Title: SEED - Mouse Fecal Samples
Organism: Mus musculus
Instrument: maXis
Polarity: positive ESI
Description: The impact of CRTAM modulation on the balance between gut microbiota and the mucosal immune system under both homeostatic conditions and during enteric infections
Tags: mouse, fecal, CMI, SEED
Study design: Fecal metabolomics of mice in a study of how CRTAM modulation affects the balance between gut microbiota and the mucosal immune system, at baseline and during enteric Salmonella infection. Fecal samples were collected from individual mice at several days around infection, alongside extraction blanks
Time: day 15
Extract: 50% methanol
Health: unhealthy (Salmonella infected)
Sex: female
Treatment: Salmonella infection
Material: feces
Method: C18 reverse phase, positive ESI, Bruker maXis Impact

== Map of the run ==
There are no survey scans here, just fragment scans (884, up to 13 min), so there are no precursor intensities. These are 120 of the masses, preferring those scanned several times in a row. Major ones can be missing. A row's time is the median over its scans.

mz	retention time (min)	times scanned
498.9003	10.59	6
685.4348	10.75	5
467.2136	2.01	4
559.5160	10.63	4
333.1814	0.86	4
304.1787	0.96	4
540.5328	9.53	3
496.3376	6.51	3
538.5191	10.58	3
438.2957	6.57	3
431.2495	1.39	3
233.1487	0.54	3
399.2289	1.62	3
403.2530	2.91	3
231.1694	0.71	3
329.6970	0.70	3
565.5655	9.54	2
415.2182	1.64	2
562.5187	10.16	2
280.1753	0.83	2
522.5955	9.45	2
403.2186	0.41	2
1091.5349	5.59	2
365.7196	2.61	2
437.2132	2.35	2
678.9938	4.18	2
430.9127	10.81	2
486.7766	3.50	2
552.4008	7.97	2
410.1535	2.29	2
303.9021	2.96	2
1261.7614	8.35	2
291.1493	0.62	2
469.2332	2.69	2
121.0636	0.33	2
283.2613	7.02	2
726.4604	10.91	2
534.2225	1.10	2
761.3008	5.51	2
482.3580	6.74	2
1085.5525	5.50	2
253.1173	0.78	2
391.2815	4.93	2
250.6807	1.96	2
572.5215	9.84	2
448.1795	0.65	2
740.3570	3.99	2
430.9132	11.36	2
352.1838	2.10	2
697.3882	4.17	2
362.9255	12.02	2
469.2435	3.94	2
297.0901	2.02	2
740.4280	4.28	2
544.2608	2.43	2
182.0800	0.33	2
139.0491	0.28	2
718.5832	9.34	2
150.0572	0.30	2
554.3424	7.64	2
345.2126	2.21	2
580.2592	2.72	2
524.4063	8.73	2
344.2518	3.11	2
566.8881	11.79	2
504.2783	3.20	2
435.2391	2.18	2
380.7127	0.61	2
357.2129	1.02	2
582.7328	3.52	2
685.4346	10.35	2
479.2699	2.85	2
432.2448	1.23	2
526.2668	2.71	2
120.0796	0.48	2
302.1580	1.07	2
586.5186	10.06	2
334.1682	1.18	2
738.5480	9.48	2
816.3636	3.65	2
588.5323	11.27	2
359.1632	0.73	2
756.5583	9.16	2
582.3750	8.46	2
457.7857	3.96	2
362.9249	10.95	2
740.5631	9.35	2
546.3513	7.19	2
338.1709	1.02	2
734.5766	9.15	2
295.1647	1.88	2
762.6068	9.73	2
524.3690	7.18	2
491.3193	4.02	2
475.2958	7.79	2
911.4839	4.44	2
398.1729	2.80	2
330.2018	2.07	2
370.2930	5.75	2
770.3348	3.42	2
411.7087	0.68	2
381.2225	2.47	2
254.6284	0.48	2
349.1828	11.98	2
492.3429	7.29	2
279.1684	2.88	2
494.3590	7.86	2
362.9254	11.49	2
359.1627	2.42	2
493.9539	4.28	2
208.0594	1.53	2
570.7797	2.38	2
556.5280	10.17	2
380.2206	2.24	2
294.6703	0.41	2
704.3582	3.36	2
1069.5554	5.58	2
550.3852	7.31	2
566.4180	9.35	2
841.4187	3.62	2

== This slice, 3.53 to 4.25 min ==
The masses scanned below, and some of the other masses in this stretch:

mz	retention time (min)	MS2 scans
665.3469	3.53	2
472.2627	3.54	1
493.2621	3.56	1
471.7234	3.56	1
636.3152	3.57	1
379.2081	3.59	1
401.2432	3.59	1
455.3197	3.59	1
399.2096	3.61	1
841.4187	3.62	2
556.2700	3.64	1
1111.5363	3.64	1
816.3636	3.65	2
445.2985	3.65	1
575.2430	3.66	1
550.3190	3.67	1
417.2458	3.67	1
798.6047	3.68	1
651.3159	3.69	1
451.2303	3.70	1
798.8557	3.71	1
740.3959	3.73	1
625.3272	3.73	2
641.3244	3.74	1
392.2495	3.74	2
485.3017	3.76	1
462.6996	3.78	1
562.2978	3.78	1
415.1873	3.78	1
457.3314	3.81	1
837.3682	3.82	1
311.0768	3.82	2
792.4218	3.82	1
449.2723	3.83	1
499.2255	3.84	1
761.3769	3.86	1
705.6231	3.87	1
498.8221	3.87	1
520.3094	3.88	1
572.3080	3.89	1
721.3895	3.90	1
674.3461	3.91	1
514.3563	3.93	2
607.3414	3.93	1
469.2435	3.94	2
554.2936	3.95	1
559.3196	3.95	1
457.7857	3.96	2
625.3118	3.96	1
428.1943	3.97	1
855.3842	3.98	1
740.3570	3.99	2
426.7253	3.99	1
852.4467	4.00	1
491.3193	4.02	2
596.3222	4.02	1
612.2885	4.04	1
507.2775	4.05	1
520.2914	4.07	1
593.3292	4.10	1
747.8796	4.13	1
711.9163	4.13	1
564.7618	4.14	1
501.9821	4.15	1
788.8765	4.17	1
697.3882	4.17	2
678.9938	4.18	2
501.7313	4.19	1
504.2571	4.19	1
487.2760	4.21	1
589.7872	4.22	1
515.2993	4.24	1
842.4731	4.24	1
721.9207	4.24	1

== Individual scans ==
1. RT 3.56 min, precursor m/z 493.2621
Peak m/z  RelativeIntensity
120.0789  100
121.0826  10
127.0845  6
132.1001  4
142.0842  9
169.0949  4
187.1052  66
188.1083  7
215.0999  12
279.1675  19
C24H37N4O7+; most likely C24H36N4O7 as [M+H]+. No structure assigned. Class: Polypeptides.
Fragment ions: 127.0845 C6H11N2O+ | 142.0842 C7H12NO2+ | 169.0949 C8H13N2O2+ | 187.1052 C8H15N2O3+ | 215.0999 C9H15N2O4+ | 279.1675 C15H23N2O3+
Ranked candidates for C24H36N4O7 [M+H]+: CC(C)CC(NC(=O)C(Cc1ccccc1)NC(=O)C(NC(=O)C(N)CC(=O)O)C(C)C)C(=O)O (in silico), p=0.07 | CCC(C)C(NC(=O)C(Cc1ccccc1)NC(=O)C(NC(=O)C(N)CC(=O)O)C(C)C)C(=O)O (in silico), p=0.03 | other, p=0.90

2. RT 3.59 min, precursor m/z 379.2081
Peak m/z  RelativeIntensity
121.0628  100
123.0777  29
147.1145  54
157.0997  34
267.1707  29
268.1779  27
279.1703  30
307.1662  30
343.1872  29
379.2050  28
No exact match. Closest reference: hydrocortisone butyrate, CCCC(=O)OC1(C(=O)CO)CCC2C3CC=C4CC(=O)CCC4(C)C3C(O)CC21C ([M+H]+ 433.2585), shifted by -54.0470 (-C4H6). So [M+H]+ of C21H30O6. The scaffold is a hypothesis.
Fragment ions: 121.0628 C8H9O+ | 147.1145 C11H15+ | 157.0997 C12H13+ | 267.1707 C19H23O+ | 268.1779 C19H24O+• | 379.2050 C21H31O6+ (precursor)

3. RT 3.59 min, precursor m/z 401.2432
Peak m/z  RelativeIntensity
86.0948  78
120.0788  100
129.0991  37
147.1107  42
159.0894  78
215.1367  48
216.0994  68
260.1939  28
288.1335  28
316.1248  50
By mass alone: 147.1107 C6H15N2O2+, 86.0948 C5H12N+.

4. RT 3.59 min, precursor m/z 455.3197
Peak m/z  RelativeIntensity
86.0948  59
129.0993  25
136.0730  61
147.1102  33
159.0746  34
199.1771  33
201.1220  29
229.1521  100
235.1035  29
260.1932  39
C23H43N4O5+; most likely C23H42N4O5 as [M+H]+. No structure assigned. Class: Polypeptides. A better scan would help confirm this.
Fragment ions: 86.0948 C5H12N+ | 136.0730 C6H8N4+• | 159.0746 C6H11N2O3+ | 201.1220 C9H17N2O3+ | 229.1521 C11H21N2O3+ | 260.1932 C12H26N3O3+

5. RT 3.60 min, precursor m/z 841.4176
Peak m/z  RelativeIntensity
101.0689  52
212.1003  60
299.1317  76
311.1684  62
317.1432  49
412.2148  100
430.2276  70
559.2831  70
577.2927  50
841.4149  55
By mass alone: 101.0689 C4H9N2O+.

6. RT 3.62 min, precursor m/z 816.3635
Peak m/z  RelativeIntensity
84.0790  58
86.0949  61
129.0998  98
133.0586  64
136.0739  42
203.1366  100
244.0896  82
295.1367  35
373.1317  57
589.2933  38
By mass alone: 86.0949 C5H12N+, 84.0790 C5H10N+.

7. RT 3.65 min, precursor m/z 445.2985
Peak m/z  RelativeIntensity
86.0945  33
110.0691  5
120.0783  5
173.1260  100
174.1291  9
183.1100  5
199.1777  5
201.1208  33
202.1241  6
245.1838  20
C21H41N4O6+; most likely C21H40N4O6 as [M+H]+. No structure assigned.
Fragment ions: 86.0945 C5H12N+ | 173.1260 C8H17N2O2+ | 183.1100 C9H15N2O2+ | 199.1777 C11H23N2O+ | 201.1208 C9H17N2O3+ | 245.1838 C12H25N2O3+

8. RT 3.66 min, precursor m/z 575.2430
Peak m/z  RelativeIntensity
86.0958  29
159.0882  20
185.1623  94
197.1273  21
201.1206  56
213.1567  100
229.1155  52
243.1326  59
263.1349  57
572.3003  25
By mass alone: 86.0958 C5H12N+.

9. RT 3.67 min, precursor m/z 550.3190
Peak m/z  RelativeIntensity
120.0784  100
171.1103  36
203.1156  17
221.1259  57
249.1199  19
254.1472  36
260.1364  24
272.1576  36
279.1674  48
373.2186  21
C27H44N5O7+; most likely C27H43N5O7 as [M+H]+. No structure assigned. Class: Polypeptides.
Fragment ions: 171.1103 C8H15N2O2+ | 203.1156 C12H15N2O+ | 221.1259 C12H17N2O2+ | 249.1199 C13H17N2O3+ | 254.1472 C12H20N3O3+ | 260.1364 C14H18N3O2+ | 272.1576 C12H22N3O4+ | 279.1674 C15H23N2O3+
Ranked candidates for C27H43N5O7 [M+H]+: CC(C)CC(N)C(=O)NCC(=O)NC(C(=O)NC(Cc1ccccc1)C(=O)NC(CC(C)C)C(=O)O)C(C)O (in silico), p=0.10 | CCC(C)C(NC(=O)C(Cc1ccccc1)NC(=O)C(NC(=O)CNC(=O)C(N)CC(C)C)C(C)O)C(=O)O (in silico), p=0.07 | other, p=0.83

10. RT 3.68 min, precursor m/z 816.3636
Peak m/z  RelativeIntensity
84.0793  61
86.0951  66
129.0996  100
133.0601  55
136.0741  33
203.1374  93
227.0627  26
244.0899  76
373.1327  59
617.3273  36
By mass alone: 86.0951 C5H12N+, 84.0793 C5H10N+.

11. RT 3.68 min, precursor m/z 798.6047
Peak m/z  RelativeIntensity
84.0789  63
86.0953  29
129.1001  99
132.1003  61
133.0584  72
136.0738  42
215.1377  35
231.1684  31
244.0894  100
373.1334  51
By mass alone: 86.0953 C5H12N+, 84.0789 C5H10N+.

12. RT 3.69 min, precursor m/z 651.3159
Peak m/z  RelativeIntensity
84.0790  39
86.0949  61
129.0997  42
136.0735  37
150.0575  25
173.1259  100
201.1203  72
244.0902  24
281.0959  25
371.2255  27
By mass alone: 86.0949 C5H12N+, 84.0790 C5H10N+.

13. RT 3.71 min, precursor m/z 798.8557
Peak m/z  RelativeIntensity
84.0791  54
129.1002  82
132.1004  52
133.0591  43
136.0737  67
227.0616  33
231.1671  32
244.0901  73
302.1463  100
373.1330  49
By mass alone: 84.0791 C5H10N+.

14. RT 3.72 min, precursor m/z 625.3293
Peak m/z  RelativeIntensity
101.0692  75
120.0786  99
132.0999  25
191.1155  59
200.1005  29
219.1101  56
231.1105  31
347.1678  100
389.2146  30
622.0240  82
Ion formula probably C32H45N6O7+.
Fragment ions: 101.0692 C4H9N2O+ | 132.0999 C6H14NO2+ | 191.1155 C11H15N2O+ | 200.1005 C8H14N3O3+ | 219.1101 C12H15N2O2+ | 231.1105 C13H15N2O2+ | 347.1678 C17H23N4O4+ | 389.2146 C20H29N4O4+
Ranked candidates for C32H44N6O7 [M+H]+: CCC(C)C(NC(=O)C(Cc1ccccc1)NC(=O)C(C)NC(=O)C(C)NC(=O)CNC(=O)C(N)Cc1ccccc1)C(=O)O (in silico), p=0.11 | Cc1cc(C(N)=O)cc(C)c1CC(N)C(=O)NC(C)C(=O)NCC(=O)NC(Cc1ccccc1)C(=O)NC(CC(C)C)C(=O)O, p=0.04 | other, p=0.85

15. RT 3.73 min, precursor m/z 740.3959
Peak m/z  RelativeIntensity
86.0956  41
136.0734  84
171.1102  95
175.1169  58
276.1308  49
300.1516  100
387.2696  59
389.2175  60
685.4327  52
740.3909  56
By mass alone: 86.0956 C5H12N+.

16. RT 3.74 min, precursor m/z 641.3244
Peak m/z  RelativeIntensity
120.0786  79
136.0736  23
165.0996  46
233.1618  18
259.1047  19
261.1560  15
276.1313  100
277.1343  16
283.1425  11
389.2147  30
Ion formula probably C32H45N6O8+.
Fragment ions: 136.0736 C8H10NO+ | 233.1618 C14H21N2O+ | 259.1047 C14H15N2O3+ | 276.1313 C14H18N3O3+ | 283.1425 C17H19N2O2+
Ranked candidates for C32H44N6O8 [M+H]+: CC(C)CC(N)C(=O)NC(C)C(=O)NCC(=O)NC(Cc1ccccc1)C(=O)NC(Cc1ccc(O)cc1)C(=O)NC(C)C(=O)O (in silico), p=0.12 | other, p=0.88

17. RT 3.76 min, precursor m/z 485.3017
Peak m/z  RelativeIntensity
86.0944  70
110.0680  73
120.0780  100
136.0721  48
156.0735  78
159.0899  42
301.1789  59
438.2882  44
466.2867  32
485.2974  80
By mass alone: 159.0899 C10H11N2+.

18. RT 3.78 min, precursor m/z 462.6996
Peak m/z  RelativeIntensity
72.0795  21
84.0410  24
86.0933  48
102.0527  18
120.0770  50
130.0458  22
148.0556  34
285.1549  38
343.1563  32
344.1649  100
By mass alone: 72.0795 C4H10N+.

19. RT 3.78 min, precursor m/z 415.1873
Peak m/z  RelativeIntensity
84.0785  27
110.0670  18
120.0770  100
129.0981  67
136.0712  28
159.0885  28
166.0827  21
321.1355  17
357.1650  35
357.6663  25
Not annotated.

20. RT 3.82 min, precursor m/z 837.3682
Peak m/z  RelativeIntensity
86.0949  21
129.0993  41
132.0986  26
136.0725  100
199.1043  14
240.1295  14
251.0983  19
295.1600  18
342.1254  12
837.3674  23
By mass alone: 86.0949 C5H12N+.

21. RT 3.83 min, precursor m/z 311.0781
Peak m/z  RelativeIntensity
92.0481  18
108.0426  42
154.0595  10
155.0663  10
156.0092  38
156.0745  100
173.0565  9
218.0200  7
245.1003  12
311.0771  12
[M+H]+ of C12H14N4O4S, probably Sulfadimethoxine, COc1cc(NS(=O)(=O)c2ccc(N)cc2)nc(OC)n1. Class: Benzene and substituted derivatives.
Fragment ions: 92.0481 C6H6N+ (piece *c1ccc(N)cc1) | 108.0426 C6H6NO+ | 154.0595 C6H8N3O2+ (piece *Nc1cc(OC)nc(OC)n1) | 156.0092 C6H6NO2S+ (piece *S(=O)(=O)c1ccc(N)cc1) | 156.0745 C6H10N3O2+ (piece *Nc1cc(OC)nc(OC)n1) | 218.0200 C6H8N3O4S+ (piece *S(=O)(=O)Nc1cc(OC)nc(OC)n1) | 245.1003 C12H13N4O2+ (loss of H2O2S) | 311.0771 C12H15N4O4S+ (precursor)
Ranked candidates for C12H14N4O4S [M+H]+: Sulfadimethoxine, COc1cc(NS(=O)(=O)c2ccc(N)cc2)nc(OC)n1, p=0.79 | sulphamoprine, COc1cc(OC)nc(NS(=O)(=O)c2ccc(N)cc2)n1, p=0.09 | Sulfadoxine, COc1ncnc(NS(=O)(=O)c2ccc(N)cc2)c1OC, p=0.05 | other, p=0.07

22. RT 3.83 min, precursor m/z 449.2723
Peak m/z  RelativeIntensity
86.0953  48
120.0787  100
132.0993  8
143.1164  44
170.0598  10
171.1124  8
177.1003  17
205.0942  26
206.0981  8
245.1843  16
C23H37N4O5+; most likely C23H36N4O5 as [M+H]+. No structure assigned. Class: Polypeptides.
Fragment ions: 86.0953 C5H12N+ | 143.1164 C7H15N2O+ | 171.1124 C8H15N2O2+ | 177.1003 C10H13N2O+ | 205.0942 C11H13N2O2+ | 245.1843 C12H25N2O3+

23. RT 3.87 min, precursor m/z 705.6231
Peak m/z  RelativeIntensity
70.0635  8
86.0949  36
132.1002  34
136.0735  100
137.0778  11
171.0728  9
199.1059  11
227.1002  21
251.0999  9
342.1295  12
By mass alone: 86.0949 C5H12N+, 70.0635 C4H8N+.

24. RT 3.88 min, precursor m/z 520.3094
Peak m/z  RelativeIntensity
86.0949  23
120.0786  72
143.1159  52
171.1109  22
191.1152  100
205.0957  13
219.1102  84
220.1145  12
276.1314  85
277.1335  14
[M+H]+ of C26H41N5O6; a weak lead is CCC(C)C(NC(=O)C(C)NC(=O)CNC(=O)C(N)Cc1ccccc1)C(=O)NC(CC(C)C)C(=O)O or something close to it. Class: Polypeptides.
Fragment ions: 86.0949 C5H12N+ | 143.1159 C7H15N2O+ | 171.1109 C8H15N2O2+ | 191.1152 C11H15N2O+ | 205.0957 C11H13N2O2+ | 219.1102 C12H15N2O2+ | 276.1314 C14H18N3O3+

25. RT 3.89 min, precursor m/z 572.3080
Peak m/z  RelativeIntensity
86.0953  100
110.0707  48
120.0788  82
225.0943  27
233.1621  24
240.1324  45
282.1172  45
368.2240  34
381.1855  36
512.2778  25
By mass alone: 86.0953 C5H12N+.

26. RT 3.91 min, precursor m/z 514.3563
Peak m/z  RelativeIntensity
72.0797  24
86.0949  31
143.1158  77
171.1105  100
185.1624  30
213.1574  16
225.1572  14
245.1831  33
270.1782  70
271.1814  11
C25H48N5O6+; most likely C25H47N5O6 as [M+H]+. No structure assigned.
Fragment ions: 72.0797 C4H10N+ | 86.0949 C5H12N+ | 143.1158 C7H15N2O+ | 171.1105 C8H15N2O2+ | 185.1624 C10H21N2O+ | 213.1574 C11H21N2O2+ | 225.1572 C12H21N2O2+ | 245.1831 C12H25N2O3+ | 270.1782 C13H24N3O3+

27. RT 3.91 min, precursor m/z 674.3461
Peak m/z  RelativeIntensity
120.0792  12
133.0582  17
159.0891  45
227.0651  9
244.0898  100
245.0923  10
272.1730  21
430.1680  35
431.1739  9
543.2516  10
C32H48N7O9+; most likely C32H47N7O9 as [M+H]+. No structure assigned. Class: Polypeptides.
Fragment ions: 159.0891 C10H11N2+ | 244.0898 C9H14N3O5+ | 272.1730 C16H22N3O+ | 430.1680 C20H24N5O6+

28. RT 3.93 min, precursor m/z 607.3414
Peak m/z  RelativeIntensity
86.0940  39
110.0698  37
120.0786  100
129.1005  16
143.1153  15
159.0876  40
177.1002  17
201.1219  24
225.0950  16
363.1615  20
By mass alone: 110.0698 C5H8N3+.

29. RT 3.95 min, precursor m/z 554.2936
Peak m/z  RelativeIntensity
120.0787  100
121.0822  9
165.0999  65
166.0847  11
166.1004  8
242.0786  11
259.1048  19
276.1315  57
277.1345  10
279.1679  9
C29H40N5O6+; most likely C29H39N5O6 as [M+H]+. No structure assigned. Class: Polypeptides.
Fragment ions: 165.0999 C9H13N2O+ | 166.0847 C9H12NO2+ | 242.0786 C14H12NO3+ | 259.1048 C14H15N2O3+ | 276.1315 C14H18N3O3+ | 279.1679 C15H23N2O3+
Ranked candidates for C29H39N5O6 [M+H]+: CC(C)CC(NC(=O)C(CCC(N)=O)NC(=O)C(N)Cc1ccccc1)C(=O)NC(Cc1ccccc1)C(=O)O (in silico), p=0.11 | CCC(C)C(NC(=O)C(CCC(N)=O)NC(=O)C(N)Cc1ccccc1)C(=O)NC(Cc1ccccc1)C(=O)O (in silico), p=0.06 | other, p=0.83

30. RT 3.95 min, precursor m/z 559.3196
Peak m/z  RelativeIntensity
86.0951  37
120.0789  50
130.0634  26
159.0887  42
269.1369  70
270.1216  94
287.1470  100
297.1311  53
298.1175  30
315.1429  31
C28H43N6O6+; most likely C28H42N6O6 as [M+H]+. No structure assigned. Class: Polypeptides.
Fragment ions: 86.0951 C5H12N+ | 130.0634 C9H8N+ | 270.1216 C15H16N3O2+ | 315.1429 C16H19N4O3+
Ranked candidates for C28H42N6O6 [M+H]+: CC(C)CC(NC(=O)C(CC(C)C)NC(=O)C(Cc1c[nH]c2ccccc12)NC(=O)C(N)CCC(N)=O)C(=O)O (in silico), p=0.07 | CCC(C)C(NC(=O)C(CC(C)C)NC(=O)C(Cc1c[nH]c2ccccc12)NC(=O)C(N)CCC(N)=O)C(=O)O (in silico), p=0.03 | CCC(C)C(NC(=O)C(Cc1c[nH]c2ccccc12)NC(=O)C(N)CCC(N)=O)C(=O)NC(CC(C)C)C(=O)O (in silico), p=0.03 | other, p=0.87

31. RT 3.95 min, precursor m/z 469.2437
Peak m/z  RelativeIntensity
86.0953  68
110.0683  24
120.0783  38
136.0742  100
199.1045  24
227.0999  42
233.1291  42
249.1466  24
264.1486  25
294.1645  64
By mass alone: 86.0953 C5H12N+.

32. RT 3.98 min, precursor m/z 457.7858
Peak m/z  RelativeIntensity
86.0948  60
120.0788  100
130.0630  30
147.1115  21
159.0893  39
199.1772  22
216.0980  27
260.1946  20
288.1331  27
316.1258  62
By mass alone: 86.0948 C5H12N+.

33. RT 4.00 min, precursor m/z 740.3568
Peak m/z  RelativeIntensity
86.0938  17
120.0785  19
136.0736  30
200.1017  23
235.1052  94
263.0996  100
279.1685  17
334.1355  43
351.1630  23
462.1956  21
C36H50N7O10+; most likely C36H49N7O10 as [M+H]+. No structure assigned. Class: Polypeptides.
Fragment ions: 136.0736 C8H10NO+ | 200.1017 C8H14N3O3+ | 235.1052 C12H15N2O3+ | 279.1685 C15H23N2O3+

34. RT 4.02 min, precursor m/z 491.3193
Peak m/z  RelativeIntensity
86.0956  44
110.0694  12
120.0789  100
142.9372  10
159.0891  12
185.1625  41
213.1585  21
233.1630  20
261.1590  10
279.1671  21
[M+H]+ of C26H42N4O5; a weak lead is CC(C)CC(N)C(=O)NC(CC(C)C)C(=O)NC(C(=O)NC(Cc1ccccc1)C(=O)O)C(C)C or something close to it. Class: Polypeptides.
Fragment ions: 86.0956 C5H12N+ | 110.0694 C5H8N3+ | 159.0891 C10H11N2+ | 185.1625 C10H21N2O+ | 213.1585 C11H21N2O2+ | 233.1630 C14H21N2O+ | 261.1590 C15H21N2O2+ | 279.1671 C15H23N2O3+

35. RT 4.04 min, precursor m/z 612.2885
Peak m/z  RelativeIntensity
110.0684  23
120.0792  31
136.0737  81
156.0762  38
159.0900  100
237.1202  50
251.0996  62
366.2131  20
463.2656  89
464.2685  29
By mass alone: 159.0900 C10H11N2+.

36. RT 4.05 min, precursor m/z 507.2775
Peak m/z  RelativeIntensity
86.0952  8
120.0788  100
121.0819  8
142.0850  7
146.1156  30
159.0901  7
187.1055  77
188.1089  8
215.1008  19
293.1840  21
By mass alone: 159.0901 C10H11N2+, 86.0952 C5H12N+.

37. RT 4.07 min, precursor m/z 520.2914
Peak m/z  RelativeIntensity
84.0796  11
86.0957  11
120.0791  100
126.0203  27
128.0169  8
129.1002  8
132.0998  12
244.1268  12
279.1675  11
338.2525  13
By mass alone: 86.0957 C5H12N+, 84.0796 C5H10N+.

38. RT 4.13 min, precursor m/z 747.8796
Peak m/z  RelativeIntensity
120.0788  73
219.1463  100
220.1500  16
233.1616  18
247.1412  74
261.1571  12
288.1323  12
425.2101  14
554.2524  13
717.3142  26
No confident match or formula.

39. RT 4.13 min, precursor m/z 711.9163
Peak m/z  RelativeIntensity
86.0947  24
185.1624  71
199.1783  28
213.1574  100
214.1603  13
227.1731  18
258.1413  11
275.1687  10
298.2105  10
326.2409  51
By mass alone: 86.0947 C5H12N+.

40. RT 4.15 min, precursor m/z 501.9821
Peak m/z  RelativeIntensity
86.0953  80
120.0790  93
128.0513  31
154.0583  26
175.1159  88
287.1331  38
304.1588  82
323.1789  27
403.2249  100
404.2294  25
By mass alone: 86.0953 C5H12N+.

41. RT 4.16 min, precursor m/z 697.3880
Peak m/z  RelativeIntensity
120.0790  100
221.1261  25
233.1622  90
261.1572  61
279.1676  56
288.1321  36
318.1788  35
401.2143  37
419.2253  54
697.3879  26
C36H53N6O8+; most likely C36H52N6O8 as [M+H]+. No structure assigned. Class: Carboxylic acids and derivatives.
Fragment ions: 221.1261 C12H17N2O2+ | 233.1622 C14H21N2O+ | 261.1572 C15H21N2O2+ | 279.1676 C15H23N2O3+ | 288.1321 C15H18N3O3+ | 318.1788 C17H24N3O3+ | 419.2253 C21H31N4O5+ | 697.3879 C36H53N6O8+ (precursor)

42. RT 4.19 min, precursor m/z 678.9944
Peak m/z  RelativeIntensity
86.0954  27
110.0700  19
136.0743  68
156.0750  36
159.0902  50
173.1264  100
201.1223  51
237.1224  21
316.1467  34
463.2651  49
By mass alone: 159.0902 C10H11N2+, 86.0954 C5H12N+.

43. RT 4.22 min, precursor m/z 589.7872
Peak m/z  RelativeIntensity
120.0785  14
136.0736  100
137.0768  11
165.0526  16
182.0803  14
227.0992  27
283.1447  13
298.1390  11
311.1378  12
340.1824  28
No annotation.

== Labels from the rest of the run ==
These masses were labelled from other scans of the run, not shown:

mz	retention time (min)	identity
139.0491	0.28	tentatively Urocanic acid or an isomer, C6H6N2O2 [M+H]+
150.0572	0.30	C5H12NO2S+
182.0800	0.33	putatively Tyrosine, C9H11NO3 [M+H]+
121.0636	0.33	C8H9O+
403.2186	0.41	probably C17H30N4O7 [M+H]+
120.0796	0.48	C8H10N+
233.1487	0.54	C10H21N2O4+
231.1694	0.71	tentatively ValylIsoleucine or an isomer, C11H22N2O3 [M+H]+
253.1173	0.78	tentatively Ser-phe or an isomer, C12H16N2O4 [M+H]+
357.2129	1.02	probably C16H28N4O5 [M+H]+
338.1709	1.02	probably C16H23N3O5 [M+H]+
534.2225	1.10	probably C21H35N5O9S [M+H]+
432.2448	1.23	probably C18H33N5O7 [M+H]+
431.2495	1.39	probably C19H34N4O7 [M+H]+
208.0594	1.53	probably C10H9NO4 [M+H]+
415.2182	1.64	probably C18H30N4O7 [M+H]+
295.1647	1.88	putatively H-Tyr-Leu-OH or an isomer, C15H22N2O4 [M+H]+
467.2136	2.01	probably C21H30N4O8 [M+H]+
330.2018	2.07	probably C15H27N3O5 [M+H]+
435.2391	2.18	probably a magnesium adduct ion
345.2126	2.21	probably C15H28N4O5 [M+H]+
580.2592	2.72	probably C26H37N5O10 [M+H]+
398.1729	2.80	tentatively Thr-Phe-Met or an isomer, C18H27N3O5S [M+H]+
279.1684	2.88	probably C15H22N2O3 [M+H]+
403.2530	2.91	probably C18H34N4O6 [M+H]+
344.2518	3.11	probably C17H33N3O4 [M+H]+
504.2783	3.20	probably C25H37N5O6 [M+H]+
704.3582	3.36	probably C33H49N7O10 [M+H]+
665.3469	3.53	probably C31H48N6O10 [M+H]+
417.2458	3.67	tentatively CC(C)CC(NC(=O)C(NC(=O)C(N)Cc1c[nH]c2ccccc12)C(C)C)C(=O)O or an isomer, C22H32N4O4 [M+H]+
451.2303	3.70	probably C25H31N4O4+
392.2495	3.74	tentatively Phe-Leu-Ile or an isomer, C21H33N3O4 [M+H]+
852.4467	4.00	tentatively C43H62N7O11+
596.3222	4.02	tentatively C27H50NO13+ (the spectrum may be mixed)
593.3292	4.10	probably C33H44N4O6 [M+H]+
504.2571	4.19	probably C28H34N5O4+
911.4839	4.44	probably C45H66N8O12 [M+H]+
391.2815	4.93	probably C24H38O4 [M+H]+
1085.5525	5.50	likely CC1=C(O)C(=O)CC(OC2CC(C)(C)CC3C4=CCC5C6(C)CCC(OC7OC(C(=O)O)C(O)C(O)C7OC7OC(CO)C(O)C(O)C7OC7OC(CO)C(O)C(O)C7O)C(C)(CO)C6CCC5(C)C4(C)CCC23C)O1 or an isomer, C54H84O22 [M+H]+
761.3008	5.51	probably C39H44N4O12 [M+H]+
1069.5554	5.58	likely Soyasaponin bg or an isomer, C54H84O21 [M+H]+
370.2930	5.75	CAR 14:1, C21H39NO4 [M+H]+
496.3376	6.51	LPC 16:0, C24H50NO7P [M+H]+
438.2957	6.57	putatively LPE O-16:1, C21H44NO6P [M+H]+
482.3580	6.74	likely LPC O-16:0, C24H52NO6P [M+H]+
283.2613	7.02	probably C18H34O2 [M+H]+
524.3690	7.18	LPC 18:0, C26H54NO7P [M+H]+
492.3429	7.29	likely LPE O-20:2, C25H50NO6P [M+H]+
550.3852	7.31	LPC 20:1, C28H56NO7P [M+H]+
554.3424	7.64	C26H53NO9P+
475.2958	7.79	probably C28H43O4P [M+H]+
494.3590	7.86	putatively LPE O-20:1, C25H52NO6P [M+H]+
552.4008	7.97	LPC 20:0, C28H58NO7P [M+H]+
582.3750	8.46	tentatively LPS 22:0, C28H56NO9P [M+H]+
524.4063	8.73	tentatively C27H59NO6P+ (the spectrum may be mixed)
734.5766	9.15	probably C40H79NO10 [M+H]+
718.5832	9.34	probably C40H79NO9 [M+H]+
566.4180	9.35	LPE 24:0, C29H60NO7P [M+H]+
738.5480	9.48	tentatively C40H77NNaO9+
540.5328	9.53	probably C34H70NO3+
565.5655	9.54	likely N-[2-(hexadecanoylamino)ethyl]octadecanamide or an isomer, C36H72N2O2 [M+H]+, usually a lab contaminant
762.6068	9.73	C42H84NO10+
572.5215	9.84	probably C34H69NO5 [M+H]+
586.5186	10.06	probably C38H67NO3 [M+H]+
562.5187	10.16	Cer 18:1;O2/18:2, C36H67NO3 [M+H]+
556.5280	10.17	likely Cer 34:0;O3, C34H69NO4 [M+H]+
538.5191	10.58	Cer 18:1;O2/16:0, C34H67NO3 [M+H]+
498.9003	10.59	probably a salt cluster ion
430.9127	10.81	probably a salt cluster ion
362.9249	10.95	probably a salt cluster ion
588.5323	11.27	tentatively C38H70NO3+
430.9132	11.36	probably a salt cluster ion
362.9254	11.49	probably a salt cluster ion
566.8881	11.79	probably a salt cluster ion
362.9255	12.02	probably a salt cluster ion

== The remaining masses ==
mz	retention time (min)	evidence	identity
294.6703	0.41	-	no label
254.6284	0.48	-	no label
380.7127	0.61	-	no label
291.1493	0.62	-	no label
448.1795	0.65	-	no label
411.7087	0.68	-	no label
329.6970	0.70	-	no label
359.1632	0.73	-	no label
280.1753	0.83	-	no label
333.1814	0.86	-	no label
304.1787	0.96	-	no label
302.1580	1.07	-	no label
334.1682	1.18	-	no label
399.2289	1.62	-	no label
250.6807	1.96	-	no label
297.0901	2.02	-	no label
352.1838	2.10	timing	probably [M+Na]+ of the molecule that gives 330.2018 (C15H27N3O5)
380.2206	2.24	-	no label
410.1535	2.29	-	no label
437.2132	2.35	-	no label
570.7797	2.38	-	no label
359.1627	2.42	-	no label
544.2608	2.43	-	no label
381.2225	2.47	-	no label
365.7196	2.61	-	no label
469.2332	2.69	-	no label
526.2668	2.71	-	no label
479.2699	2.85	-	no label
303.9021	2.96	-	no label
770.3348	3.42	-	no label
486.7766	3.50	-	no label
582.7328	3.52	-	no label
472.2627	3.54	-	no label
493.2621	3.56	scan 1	probably C24H36N4O7 [M+H]+
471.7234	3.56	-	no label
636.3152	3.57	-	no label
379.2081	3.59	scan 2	probably C21H30O6 [M+H]+
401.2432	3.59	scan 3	no label
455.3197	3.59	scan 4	probably C23H42N4O5 [M+H]+
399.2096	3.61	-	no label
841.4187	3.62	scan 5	no label
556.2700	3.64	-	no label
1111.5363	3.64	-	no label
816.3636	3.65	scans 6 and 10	no label
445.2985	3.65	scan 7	probably C21H40N4O6 [M+H]+
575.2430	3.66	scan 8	no label
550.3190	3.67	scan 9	probably C27H43N5O7 [M+H]+
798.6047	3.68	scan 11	no label
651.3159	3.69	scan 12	no label
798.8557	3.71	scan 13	no label
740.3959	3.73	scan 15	no label
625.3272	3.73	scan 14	tentatively C32H45N6O7+
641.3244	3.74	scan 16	tentatively C32H45N6O8+
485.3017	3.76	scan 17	no label
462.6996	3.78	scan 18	no label
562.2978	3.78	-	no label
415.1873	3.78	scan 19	no label
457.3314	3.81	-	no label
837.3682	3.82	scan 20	no label
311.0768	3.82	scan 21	likely Sulfadimethoxine, C12H14N4O4S [M+H]+, often an added standard
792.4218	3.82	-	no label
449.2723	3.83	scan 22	probably C23H36N4O5 [M+H]+
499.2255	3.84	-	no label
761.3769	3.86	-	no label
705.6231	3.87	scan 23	no label
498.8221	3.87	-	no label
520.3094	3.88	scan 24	tentatively CCC(C)C(NC(=O)C(C)NC(=O)CNC(=O)C(N)Cc1ccccc1)C(=O)NC(CC(C)C)C(=O)O or an isomer, C26H41N5O6 [M+H]+
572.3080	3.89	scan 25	no label
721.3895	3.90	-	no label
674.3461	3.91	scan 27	probably C32H47N7O9 [M+H]+
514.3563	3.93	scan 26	probably C25H47N5O6 [M+H]+
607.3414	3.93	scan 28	no label
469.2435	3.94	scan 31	no label
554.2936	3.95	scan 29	probably C29H39N5O6 [M+H]+
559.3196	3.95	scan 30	probably C28H42N6O6 [M+H]+
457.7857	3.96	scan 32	no label
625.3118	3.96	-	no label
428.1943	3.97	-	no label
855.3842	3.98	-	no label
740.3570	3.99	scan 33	probably C36H49N7O10 [M+H]+
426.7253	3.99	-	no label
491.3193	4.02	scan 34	tentatively CC(C)CC(N)C(=O)NC(CC(C)C)C(=O)NC(C(=O)NC(Cc1ccccc1)C(=O)O)C(C)C or an isomer, C26H42N4O5 [M+H]+
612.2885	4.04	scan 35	no label
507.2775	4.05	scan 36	no label
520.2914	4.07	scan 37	no label
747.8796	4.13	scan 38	no label
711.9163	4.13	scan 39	no label
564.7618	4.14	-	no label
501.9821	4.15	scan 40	no label
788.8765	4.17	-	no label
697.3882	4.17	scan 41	probably C36H52N6O8 [M+H]+
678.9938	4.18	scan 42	no label
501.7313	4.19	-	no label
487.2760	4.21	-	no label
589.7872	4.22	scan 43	no label
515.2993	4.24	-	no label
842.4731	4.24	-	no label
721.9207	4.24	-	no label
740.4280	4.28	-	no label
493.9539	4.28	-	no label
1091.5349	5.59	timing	probably [M+Na]+ of the molecule that gives 1069.5554 (likely Soyasaponin bg or an isomer)
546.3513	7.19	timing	probably [M+Na]+ of the molecule that gives 524.3690 (LPC 18:0)
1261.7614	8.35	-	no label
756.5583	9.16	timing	probably [M+Na]+ of the molecule that gives 734.5766 (C40H79NO10)
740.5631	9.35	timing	probably [M+Na]+ of the molecule that gives 718.5832 (C40H79NO9)
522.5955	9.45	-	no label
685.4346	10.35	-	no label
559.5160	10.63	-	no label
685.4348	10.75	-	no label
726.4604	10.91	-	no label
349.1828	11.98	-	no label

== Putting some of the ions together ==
- At 2.07 min, 2 masses probably come from one molecule, C15H27N3O5: 330.2018 [M+H]+ and 352.1838 [M+Na]+.
- At 5.58 min, 2 masses probably come from one molecule, likely Soyasaponin bg or an isomer (C54H84O21): 1069.5554 [M+H]+ and 1091.5349 [M+Na]+.
- At 7.18 min, 2 masses probably come from one molecule, LPC 18:0 (C26H54NO7P): 524.3690 [M+H]+ and 546.3513 [M+Na]+.
- At 9.15 min, 2 masses probably come from one molecule, C40H79NO10: 734.5766 [M+H]+ and 756.5583 [M+Na]+.
- At 9.34 min, 2 masses probably come from one molecule, C40H79NO9: 718.5832 [M+H]+ and 740.5631 [M+Na]+.